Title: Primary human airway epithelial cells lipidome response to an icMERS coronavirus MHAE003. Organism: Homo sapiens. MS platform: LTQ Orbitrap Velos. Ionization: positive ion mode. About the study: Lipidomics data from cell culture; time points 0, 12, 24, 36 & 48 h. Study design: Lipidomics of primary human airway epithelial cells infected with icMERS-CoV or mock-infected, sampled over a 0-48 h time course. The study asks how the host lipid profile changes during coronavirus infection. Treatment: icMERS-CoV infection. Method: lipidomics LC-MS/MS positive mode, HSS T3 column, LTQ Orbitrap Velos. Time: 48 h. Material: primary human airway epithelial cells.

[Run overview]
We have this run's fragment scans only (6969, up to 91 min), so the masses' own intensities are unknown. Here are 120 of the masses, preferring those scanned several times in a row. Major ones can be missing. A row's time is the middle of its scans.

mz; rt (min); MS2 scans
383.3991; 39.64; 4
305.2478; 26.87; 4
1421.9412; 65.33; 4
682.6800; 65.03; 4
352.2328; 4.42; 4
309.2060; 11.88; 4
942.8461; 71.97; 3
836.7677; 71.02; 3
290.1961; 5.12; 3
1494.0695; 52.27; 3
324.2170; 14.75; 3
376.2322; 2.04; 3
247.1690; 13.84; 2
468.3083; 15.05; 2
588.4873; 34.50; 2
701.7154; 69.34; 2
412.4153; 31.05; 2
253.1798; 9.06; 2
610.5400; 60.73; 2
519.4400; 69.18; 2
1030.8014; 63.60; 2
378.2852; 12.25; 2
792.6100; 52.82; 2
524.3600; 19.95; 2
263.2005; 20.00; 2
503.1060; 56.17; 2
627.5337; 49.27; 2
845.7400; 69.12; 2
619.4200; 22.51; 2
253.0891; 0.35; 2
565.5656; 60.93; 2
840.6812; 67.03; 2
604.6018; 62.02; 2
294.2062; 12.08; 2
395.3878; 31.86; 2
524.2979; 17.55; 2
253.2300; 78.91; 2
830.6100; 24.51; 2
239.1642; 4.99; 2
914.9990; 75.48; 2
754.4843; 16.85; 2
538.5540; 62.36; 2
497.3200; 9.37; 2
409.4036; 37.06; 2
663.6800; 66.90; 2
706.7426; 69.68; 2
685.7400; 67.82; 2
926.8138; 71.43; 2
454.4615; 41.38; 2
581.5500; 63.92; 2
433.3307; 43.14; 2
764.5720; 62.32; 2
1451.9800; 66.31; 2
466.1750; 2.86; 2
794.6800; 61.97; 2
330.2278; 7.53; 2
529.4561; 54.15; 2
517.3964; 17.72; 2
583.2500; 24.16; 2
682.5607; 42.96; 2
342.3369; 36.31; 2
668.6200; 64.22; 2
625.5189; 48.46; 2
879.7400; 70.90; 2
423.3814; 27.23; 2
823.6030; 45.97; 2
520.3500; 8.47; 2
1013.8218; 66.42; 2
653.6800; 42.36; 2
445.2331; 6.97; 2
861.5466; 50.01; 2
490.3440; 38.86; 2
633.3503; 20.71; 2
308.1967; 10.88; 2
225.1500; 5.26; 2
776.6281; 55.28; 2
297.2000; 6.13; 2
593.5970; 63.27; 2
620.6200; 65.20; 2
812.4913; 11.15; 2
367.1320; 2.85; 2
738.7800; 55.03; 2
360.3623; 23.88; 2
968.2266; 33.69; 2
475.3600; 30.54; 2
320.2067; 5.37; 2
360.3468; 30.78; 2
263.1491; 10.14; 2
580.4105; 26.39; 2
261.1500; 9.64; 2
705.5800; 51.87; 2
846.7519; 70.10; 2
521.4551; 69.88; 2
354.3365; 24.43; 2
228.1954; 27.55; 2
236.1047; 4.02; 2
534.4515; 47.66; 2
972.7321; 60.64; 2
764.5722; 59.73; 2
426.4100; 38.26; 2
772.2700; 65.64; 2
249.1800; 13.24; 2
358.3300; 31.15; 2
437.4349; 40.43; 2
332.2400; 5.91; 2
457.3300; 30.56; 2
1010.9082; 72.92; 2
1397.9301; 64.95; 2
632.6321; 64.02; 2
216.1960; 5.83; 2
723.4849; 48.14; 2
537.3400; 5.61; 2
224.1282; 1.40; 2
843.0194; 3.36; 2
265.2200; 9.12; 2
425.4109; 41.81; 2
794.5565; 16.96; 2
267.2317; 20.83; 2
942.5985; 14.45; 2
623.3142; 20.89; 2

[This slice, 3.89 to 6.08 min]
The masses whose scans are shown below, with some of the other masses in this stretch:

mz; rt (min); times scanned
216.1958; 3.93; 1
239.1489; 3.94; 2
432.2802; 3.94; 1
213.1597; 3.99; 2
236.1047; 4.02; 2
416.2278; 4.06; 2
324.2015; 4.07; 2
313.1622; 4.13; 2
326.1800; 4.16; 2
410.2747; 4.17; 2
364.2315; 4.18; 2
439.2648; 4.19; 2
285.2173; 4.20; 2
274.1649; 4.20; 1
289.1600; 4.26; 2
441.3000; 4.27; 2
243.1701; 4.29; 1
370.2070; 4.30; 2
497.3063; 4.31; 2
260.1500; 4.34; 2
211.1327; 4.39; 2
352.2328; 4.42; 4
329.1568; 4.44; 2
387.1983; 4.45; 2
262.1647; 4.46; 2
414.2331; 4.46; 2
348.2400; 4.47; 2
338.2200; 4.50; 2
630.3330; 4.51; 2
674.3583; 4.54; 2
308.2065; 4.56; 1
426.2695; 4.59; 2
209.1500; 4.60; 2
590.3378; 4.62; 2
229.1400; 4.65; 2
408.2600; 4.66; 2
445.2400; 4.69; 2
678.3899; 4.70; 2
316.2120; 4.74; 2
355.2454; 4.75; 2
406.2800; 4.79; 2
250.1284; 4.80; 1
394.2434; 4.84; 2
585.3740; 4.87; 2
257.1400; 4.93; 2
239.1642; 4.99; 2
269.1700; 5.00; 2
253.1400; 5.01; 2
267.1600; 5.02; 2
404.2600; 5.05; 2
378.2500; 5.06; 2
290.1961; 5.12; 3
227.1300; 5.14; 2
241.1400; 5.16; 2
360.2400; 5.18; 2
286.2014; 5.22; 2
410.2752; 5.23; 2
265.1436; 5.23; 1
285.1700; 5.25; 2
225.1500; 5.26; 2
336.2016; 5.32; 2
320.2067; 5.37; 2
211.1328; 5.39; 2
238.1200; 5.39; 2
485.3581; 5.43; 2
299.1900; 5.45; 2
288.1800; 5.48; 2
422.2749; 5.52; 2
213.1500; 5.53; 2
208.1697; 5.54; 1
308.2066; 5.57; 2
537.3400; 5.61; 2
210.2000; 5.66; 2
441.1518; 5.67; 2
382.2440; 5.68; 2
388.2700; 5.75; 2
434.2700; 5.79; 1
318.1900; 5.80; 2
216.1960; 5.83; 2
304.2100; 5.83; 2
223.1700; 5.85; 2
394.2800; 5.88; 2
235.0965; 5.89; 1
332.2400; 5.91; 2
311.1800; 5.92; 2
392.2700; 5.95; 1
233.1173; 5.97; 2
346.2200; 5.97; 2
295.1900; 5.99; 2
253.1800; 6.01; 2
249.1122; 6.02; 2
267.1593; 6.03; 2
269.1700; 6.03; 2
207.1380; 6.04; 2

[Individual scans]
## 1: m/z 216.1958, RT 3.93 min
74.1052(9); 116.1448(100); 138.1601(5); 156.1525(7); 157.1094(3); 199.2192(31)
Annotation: Best ion formula, uncertain: C12H26NO2+.

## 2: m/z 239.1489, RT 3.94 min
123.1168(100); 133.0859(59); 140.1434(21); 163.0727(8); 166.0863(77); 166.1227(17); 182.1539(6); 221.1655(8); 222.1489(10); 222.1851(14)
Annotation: [M+H]+ of C10H22O6, probably pentaethylene glycol, OCCOCCOCCOCCOCCO. Likely class: Organooxygen compounds.
Possible structures for C10H22O6 [M+H]+ (probability):
pentaethylene glycol, OCCOCCOCCOCCOCCO (75%)
other (25%)
Peak assignments:
123.1168: C9H15+
133.0859: C6H13O3+ from *CCOCCOCCO

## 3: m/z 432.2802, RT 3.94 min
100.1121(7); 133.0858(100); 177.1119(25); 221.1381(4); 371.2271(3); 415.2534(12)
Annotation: C18H38O10, seen as [M+NH4]+; assigned to Nonaethylene glycol, OCCOCCOCCOCCOCCOCCOCCOCCOCCO. Likely class: Organooxygen compounds.
Possible structures for C18H38O10 [M+NH4]+ (probability):
Nonaethylene glycol, OCCOCCOCCOCCOCCOCCOCCOCCOCCO (92%)
other (8%)
Peak assignments:
133.0858: C6H13O3+ from *CCOCCOCCO
177.1119: C8H17O4+ from *CCOCCOCCOCCO
415.2534: C18H39O10+ loss of NH3

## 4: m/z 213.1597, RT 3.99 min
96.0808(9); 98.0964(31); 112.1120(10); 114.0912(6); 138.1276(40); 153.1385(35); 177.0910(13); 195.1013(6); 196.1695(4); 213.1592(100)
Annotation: Best ion formula, uncertain: C11H21N2O2+.
Peak assignments:
96.0808: C6H10N+ loss of C5H11NO2
98.0964: C6H12N+ loss of C5H9NO2
112.1120: C7H14N+ loss of C4H7NO2
114.0912: C6H12NO+ loss of C5H9NO
138.1276: C9H16N+ loss of C2H5NO2
153.1385: C9H17N2+ loss of C2H4O2
213.1592: C11H21N2O2+ (precursor)

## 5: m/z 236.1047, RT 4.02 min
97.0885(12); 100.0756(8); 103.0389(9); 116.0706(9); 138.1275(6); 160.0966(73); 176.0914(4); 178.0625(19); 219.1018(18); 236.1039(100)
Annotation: Small ions: 138.1275 C9H16N+, 116.0706 C5H10NO2+, 103.0389 C4H7O3+. No formula scored well. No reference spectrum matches.

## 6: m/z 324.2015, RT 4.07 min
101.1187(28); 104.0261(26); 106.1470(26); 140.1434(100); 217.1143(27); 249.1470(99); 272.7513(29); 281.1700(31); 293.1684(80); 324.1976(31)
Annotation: Small ions: 140.1434 C9H18N+. No formula scored well. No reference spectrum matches.

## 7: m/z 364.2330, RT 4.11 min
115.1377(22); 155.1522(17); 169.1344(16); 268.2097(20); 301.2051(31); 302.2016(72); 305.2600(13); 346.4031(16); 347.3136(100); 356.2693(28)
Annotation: Best ion formula, uncertain: C17H34NO7+. A better scan would help confirm this. Much of the strong signal is not assigned to this ion.

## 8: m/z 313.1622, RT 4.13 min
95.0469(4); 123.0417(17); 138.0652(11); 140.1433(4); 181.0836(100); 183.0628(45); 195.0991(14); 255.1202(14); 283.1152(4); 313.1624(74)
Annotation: Ion C14H26NaO6+, likely [M+Na]+ of C14H26O6; structure open.
Peak assignments:
123.0417: C5H8NaO2+ loss of C9H18O4
181.0836: C8H14NaO3+ loss of C6H12O3
183.0628: C7H12NaO4+ loss of C7H14O2
195.0991: C9H16NaO3+ loss of C5H10O3
255.1202: C11H20NaO5+ loss of C3H6O
313.1624: C14H26NaO6+ (precursor)

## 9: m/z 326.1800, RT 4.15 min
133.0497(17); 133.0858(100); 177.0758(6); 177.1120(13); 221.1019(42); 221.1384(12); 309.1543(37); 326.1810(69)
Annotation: [M+NH4]+ of C13H24O8; best candidate, uncertain: 1,3,6,9,12,15,18-heptaoxacycloicosan-2-one, O=C1OCCOCCOCCOCCOCCOCCO1.
Possible structures for C13H24O8 [M+NH4]+ (probability):
1,3,6,9,12,15,18-heptaoxacycloicosan-2-one, O=C1OCCOCCOCCOCCOCCOCCO1 (70%)
1,4,7,10,13,16-hexaoxacyclooctadecane-2-carboxylic acid, O=C(O)C1COCCOCCOCCOCCOCCO1 (5%)
other (25%)
Peak assignments:
133.0497: C5H9O4+ loss of C8H19NO4
133.0858: C6H13O3+ loss of C7H15NO5
177.0758: C7H13O5+ loss of C6H15NO3
177.1120: C8H17O4+ loss of C5H11NO4
221.1019: C9H17O6+ loss of C4H11NO2
221.1384: C10H21O5+ loss of C3H7NO3
309.1543: C13H25O8+ loss of NH3
326.1810: C13H28NO8+ (precursor)

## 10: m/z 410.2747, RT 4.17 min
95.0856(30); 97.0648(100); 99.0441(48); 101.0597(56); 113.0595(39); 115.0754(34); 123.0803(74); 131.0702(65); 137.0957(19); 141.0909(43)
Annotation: Ion C19H40NO8+, likely [M+NH4]+ of C19H36O8; structure open.
Peak assignments:
95.0856: C7H11+
97.0648: C6H9O+
99.0441: C5H7O2+
101.0597: C5H9O2+
113.0595: C6H9O2+
115.0754: C6H11O2+
123.0803: C8H11O+
131.0702: C6H11O3+
137.0957: C9H13O+
141.0909: C8H13O2+

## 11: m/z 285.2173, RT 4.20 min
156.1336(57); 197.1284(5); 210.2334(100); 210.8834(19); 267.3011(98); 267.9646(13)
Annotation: Best ion formula, uncertain: C15H29N2O3+. A better scan would help confirm this. Much of the strong signal is not assigned to this ion.

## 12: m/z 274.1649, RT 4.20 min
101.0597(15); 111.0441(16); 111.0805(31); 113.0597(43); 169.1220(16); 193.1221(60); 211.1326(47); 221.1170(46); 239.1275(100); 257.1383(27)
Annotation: Ion formula C13H24NO5+; adduct and structure open.
Peak assignments:
101.0597: C5H9O2+ loss of C8H15NO3
111.0441: C6H7O2+ loss of C7H17NO3
111.0805: C7H11O+ loss of C6H13NO4
113.0597: C6H9O2+ loss of C7H15NO3
169.1220: C10H17O2+ loss of C3H7NO3
193.1221: C12H17O2+
211.1326: C12H19O3+ loss of CH5NO2
221.1170: C13H17O3+ loss of 2 H2O + NH3
239.1275: C13H19O4+ loss of H2O + NH3
257.1383: C13H21O5+ loss of NH3

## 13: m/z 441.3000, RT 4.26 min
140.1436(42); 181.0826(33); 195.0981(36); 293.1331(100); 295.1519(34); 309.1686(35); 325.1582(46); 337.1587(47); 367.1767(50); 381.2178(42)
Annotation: Small ions: 140.1436 C9H18N+. No formula scored well. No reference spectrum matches.

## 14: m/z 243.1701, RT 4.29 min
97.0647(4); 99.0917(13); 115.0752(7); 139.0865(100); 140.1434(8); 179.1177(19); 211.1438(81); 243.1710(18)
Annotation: Ion C12H23N2O3+, likely [M+H]+ of C12H22N2O3; structure open.
Peak assignments:
97.0647: C6H9O+ loss of C6H14N2O2
99.0917: C5H11N2+ loss of C7H12O3
115.0752: C6H11O2+ loss of C6H12N2O
139.0865: C7H11N2O+ loss of C5H12O2
140.1434: C9H18N+ loss of C3H5NO3
179.1177: C10H15N2O+
211.1438: C11H19N2O2+ loss of CH4O
243.1710: C12H23N2O3+ (precursor)

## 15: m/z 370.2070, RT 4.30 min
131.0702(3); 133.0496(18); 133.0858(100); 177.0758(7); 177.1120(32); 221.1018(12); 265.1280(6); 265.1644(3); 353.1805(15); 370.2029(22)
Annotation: Precursor loses NH3 to 353.1805. Tentative formulas, best first: C15H32NO9+, score 0.88. The first would be C15H28O9 as [M+NH4]+. Under C15H32NO9+: peaks explained: 353.1805 C15H29O9+, 265.1280 C11H21O7+, 221.1018 C9H17O6+, 177.1120 C8H17O4+, 177.0758 C7H13O5+, 133.0858 C6H13O3+, 133.0496 C5H9O4+. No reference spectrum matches.

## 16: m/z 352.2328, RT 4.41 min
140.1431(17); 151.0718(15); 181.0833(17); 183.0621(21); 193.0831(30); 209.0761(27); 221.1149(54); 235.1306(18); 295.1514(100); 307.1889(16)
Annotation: Ion formula C16H34NO7+; adduct and structure open. A better scan would help confirm this. Much of the strong signal is not assigned to this ion.

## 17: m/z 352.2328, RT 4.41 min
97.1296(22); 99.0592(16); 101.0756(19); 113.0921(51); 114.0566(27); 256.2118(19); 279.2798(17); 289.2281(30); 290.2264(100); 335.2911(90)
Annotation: Ion formula C16H34NO7+; adduct and structure open. A better scan would help confirm this. Much of the strong signal is not assigned to this ion.

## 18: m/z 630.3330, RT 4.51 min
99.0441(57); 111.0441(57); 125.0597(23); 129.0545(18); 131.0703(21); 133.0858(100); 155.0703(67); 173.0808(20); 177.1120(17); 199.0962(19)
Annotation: Tentative formulas, best first: C27H52NO15+, score 0.89. The first would be C27H48O15 as [M+NH4]+. Under C27H52NO15+: fragments: 199.0962 C10H15O4+, 177.1120 C8H17O4+, 173.0808 C8H13O4+, 155.0703 C8H11O3+, 133.0858 C6H13O3+, 131.0703 C6H11O3+, 129.0545 C6H9O3+, 125.0597 C7H9O2+, 111.0441 C6H7O2+, 99.0441 C5H7O2+. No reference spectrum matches.

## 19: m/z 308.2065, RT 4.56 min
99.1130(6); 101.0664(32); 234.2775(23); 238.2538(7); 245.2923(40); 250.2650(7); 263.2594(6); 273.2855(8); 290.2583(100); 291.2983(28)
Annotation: Best ion formula, uncertain: C14H30NO6+. Another ion of the same compound would help confirm this. Much of the strong signal is not assigned to this ion.

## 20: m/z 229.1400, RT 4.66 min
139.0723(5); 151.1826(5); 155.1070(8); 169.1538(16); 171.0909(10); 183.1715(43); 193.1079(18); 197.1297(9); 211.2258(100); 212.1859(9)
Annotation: No formula scored well. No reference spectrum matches.

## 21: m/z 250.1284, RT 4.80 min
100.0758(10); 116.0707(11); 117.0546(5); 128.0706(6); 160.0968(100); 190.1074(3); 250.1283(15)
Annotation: Ion C10H20NO6+, likely [M+H]+ of C10H19NO6; structure open. Likely class: Carboxylic acids and derivatives.
Peak assignments:
100.0758: C5H10NO+ loss of C5H10O5
116.0707: C5H10NO2+ loss of C5H10O4
117.0546: C5H9O3+ loss of C5H11NO3
128.0706: C6H10NO2+ loss of C4H10O4
160.0968: C7H14NO3+ loss of C3H6O3
250.1283: C10H20NO6+ (precursor)

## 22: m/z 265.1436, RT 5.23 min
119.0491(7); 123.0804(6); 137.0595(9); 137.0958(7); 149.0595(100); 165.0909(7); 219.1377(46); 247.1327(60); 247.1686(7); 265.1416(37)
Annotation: Ion formula C15H21O4+; adduct and structure open.
Peak assignments:
119.0491: C8H7O+ loss of C7H14O3
123.0804: C8H11O+ loss of C7H10O3
137.0595: C8H9O2+ loss of C7H12O2
137.0958: C9H13O+ loss of C6H8O3
149.0595: C9H9O2+ loss of C6H12O2
165.0909: C10H13O2+ loss of C5H8O2
219.1377: C14H19O2+ loss of CH2O2
247.1327: C15H19O3+ loss of H2O
265.1416: C15H21O4+ (precursor)

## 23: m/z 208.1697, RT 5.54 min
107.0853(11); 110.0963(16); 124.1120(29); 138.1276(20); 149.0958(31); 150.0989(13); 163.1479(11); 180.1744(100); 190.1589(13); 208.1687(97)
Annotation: Ion formula C13H22NO+; adduct and structure open.
Peak assignments:
107.0853: C8H11+ loss of C5H11NO
110.0963: C7H12N+ loss of C6H10O
124.1120: C8H14N+ loss of C5H8O
138.1276: C9H16N+ loss of C4H6O
149.0958: C10H13O+ loss of C3H9N
163.1479: C12H19+ loss of CH3NO
180.1744: C12H22N+ loss of CO
190.1589: C13H20N+ loss of H2O
208.1687: C13H22NO+ (precursor)

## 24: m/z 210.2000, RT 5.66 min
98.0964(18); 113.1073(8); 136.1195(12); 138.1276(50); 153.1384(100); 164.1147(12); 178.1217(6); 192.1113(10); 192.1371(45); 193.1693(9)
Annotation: No formula scored well. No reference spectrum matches.

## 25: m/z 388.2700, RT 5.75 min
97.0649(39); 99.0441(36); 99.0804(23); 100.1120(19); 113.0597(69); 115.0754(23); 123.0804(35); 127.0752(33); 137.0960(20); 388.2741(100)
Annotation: Tentative formulas, best first: C20H38NO6+, score 0.56. Under C20H38NO6+: fragments: 137.0960 C9H13O+, 127.0752 C7H11O2+, 123.0804 C8H11O+, 115.0754 C6H11O2+, 113.0597 C6H9O2+, 99.0804 C6H11O+, 99.0441 C5H7O2+, 97.0649 C6H9O+. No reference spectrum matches.

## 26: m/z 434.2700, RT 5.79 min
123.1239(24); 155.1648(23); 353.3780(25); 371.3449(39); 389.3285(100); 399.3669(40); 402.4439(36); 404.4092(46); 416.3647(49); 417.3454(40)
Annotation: No formula scored well. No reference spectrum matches.

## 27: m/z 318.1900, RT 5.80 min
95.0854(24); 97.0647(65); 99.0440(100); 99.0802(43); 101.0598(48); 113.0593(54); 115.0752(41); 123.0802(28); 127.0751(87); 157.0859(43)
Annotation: Ion C15H28NO6+, likely [M+NH4]+ of C15H24O6; structure open.
Peak assignments:
95.0854: C7H11+
97.0647: C6H9O+
99.0440: C5H7O2+
99.0802: C6H11O+
101.0598: C5H9O2+
113.0593: C6H9O2+
115.0752: C6H11O2+
123.0802: C8H11O+ loss of C7H17NO5
127.0751: C7H11O2+ loss of C8H17NO4
157.0859: C8H13O3+ loss of C7H15NO3

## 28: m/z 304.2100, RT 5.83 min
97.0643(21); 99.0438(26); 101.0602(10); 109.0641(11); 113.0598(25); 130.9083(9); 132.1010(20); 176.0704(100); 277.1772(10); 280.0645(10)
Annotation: Small ions: 113.0598 C6H9O2+, 101.0602 C5H9O2+. No formula scored well. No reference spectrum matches.

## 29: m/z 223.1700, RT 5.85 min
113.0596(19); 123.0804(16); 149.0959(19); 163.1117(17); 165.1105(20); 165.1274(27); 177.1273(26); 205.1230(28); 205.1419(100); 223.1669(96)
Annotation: Precursor loses C2H6O to 177.1273. Small ions: 123.0804 C8H11O+. No formula scored well. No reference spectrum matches.

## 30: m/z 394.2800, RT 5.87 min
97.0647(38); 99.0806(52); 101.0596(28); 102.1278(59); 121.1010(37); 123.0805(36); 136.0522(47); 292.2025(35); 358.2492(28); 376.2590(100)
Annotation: Small ions: 123.0805 C8H11O+, 121.1010 C9H13+, 102.1278 C6H16N+, 99.0806 C6H11O+. No formula scored well. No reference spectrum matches.

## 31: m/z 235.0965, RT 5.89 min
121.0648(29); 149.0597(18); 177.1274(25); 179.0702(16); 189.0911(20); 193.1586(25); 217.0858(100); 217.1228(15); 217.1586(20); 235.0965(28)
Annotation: Ion C13H15O4+, likely [M+H]+ of C13H14O4; structure open.
Peak assignments:
121.0648: C8H9O+ loss of C5H6O3
149.0597: C9H9O2+ loss of C4H6O2
179.0702: C10H11O3+ loss of C3H4O
189.0911: C12H13O2+ loss of CH2O2
217.0858: C13H13O3+ loss of H2O
235.0965: C13H15O4+ (precursor)

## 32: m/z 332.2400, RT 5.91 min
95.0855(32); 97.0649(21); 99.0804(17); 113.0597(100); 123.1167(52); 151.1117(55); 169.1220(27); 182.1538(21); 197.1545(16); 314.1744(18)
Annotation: Small ions: 123.1167 C9H15+, 113.0597 C6H9O2+, 97.0649 C6H9O+, 95.0855 C7H11+. No formula scored well. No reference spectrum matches.

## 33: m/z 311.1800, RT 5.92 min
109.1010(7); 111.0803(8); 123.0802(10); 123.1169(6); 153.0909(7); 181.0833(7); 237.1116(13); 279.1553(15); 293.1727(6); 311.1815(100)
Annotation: Precursor loses CH4O to 279.1553. Small ions: 123.1169 C9H15+, 109.1010 C8H13+. No formula scored well. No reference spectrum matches.

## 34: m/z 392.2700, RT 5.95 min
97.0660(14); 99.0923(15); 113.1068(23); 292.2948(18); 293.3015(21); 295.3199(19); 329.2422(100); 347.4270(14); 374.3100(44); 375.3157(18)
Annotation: Small ions: 113.1068 C6H13N2+, 99.0923 C5H11N2+. No formula scored well. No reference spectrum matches.

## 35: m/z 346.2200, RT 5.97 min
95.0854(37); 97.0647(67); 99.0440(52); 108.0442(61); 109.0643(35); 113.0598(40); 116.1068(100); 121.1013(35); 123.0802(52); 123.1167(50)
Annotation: Small ions: 123.1167 C9H15+, 121.1013 C9H13+, 113.0598 C6H9O2+, 95.0854 C7H11+. Tentative formulas, best first: C17H32NO6+, score 0.29. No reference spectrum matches.

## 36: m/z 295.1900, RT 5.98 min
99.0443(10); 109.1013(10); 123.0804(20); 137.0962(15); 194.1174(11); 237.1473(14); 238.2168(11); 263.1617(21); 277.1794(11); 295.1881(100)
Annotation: Precursor loses H2O to 277.1794. Small ions: 137.0962 C9H13O+, 123.0804 C8H11O+, 109.1013 C8H13+, 99.0443 C5H7O2+. No formula scored well. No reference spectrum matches.

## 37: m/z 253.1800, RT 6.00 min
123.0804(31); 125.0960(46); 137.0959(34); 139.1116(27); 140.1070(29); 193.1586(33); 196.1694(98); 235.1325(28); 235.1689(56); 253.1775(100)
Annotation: Ion C15H25O3+, likely [M+H]+ of C15H24O3; structure open.
Peak assignments:
123.0804: C8H11O+ loss of C7H14O2
125.0960: C8H13O+ loss of C7H12O2
137.0959: C9H13O+ loss of C6H12O2
139.1116: C9H15O+ loss of C6H10O2
193.1586: C13H21O+ loss of C2H4O2
235.1689: C15H23O2+ loss of H2O
253.1775: C15H25O3+ (precursor)

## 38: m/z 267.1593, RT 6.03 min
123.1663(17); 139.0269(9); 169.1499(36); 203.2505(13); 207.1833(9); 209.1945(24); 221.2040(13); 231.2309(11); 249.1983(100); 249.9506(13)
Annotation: Ion formula C15H23O4+; adduct and structure open. A better scan would help confirm this. Much of the strong signal is not assigned to this ion.

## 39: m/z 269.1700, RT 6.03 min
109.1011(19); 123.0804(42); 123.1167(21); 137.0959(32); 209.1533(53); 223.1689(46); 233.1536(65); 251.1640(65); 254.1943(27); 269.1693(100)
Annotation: Small ions: 123.1167 C9H15+, 109.1011 C8H13+. No formula scored well. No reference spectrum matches.

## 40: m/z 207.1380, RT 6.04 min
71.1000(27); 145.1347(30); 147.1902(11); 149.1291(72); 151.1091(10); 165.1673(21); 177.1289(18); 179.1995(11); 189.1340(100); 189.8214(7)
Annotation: Ion formula C13H19O2+; adduct and structure open. A better scan would help confirm this. Much of the strong signal is not assigned to this ion.

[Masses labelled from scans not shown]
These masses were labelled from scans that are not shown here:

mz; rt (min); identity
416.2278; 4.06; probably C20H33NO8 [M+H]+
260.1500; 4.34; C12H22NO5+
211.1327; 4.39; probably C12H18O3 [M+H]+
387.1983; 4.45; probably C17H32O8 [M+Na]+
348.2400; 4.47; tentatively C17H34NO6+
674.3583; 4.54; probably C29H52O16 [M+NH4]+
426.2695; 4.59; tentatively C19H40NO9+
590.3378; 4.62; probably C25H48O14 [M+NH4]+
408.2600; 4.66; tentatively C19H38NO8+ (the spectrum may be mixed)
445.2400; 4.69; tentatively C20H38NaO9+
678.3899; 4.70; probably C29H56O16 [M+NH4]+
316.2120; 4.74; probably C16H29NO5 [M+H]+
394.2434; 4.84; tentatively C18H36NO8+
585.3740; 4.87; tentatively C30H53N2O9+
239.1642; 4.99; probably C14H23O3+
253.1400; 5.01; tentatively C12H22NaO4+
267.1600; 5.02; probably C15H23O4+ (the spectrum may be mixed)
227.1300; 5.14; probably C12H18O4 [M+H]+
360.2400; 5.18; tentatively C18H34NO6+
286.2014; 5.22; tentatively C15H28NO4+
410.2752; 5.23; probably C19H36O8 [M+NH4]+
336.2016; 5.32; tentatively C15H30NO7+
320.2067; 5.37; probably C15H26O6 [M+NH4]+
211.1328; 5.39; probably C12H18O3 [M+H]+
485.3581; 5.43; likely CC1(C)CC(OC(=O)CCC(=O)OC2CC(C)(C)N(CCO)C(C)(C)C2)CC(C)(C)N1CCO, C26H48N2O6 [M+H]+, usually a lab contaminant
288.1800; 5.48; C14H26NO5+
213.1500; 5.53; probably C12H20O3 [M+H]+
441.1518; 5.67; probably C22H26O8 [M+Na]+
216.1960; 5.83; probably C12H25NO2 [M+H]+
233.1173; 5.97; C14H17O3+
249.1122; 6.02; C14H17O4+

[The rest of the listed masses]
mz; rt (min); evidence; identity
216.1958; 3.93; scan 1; tentatively C12H26NO2+
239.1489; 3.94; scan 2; likely pentaethylene glycol, C10H22O6 [M+H]+, usually a lab contaminant
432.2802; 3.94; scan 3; Nonaethylene glycol, C18H38O10 [M+NH4]+, usually a lab contaminant
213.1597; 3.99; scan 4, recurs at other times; tentatively C11H21N2O2+ (perhaps background, or a peak's tail)
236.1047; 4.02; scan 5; not assigned
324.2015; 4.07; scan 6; not assigned
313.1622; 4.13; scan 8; probably C14H26O6 [M+Na]+
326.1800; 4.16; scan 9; tentatively 1,3,6,9,12,15,18-heptaoxacycloicosan-2-one, C13H24O8 [M+NH4]+, usually a lab contaminant
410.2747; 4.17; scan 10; probably C19H36O8 [M+NH4]+
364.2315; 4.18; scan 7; tentatively C17H34NO7+ (the spectrum may be mixed)
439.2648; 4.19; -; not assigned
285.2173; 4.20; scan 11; tentatively C15H29N2O3+ (the spectrum may be mixed)
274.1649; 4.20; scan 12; C13H24NO5+
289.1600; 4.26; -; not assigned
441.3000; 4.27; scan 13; not assigned
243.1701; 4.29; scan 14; probably C12H22N2O3 [M+H]+
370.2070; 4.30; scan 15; not assigned
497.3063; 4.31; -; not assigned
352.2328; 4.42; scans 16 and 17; probably C16H34NO7+ (the spectrum may be mixed)
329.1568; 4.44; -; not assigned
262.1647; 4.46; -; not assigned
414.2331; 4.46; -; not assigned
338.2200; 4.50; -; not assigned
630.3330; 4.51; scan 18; not assigned
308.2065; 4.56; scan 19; tentatively C14H30NO6+ (the spectrum may be mixed)
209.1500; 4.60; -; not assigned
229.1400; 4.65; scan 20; not assigned
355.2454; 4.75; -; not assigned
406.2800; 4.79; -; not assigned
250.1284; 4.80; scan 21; probably C10H19NO6 [M+H]+
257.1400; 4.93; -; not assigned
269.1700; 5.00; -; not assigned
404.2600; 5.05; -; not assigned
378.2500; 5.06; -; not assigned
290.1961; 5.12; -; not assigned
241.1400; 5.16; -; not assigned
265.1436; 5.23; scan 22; C15H21O4+
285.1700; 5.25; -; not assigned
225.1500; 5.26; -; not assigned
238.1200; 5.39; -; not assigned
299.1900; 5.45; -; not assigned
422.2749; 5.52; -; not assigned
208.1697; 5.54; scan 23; C13H22NO+
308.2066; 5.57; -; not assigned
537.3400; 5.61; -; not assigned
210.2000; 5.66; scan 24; not assigned
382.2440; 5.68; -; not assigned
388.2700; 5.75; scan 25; not assigned
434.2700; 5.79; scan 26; not assigned
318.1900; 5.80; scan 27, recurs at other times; probably C15H24O6 [M+NH4]+ (perhaps background, or a peak's tail)
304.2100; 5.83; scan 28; not assigned
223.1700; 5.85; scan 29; not assigned
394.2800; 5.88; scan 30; not assigned
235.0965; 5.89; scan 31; probably C13H14O4 [M+H]+
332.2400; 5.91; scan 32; not assigned
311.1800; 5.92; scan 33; not assigned
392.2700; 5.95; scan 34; not assigned
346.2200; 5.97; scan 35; not assigned
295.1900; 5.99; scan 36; not assigned
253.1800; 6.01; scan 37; probably C15H24O3 [M+H]+
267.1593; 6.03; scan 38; probably C15H23O4+ (the spectrum may be mixed)
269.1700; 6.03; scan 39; not assigned
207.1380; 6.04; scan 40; probably C13H19O2+ (the spectrum may be mixed)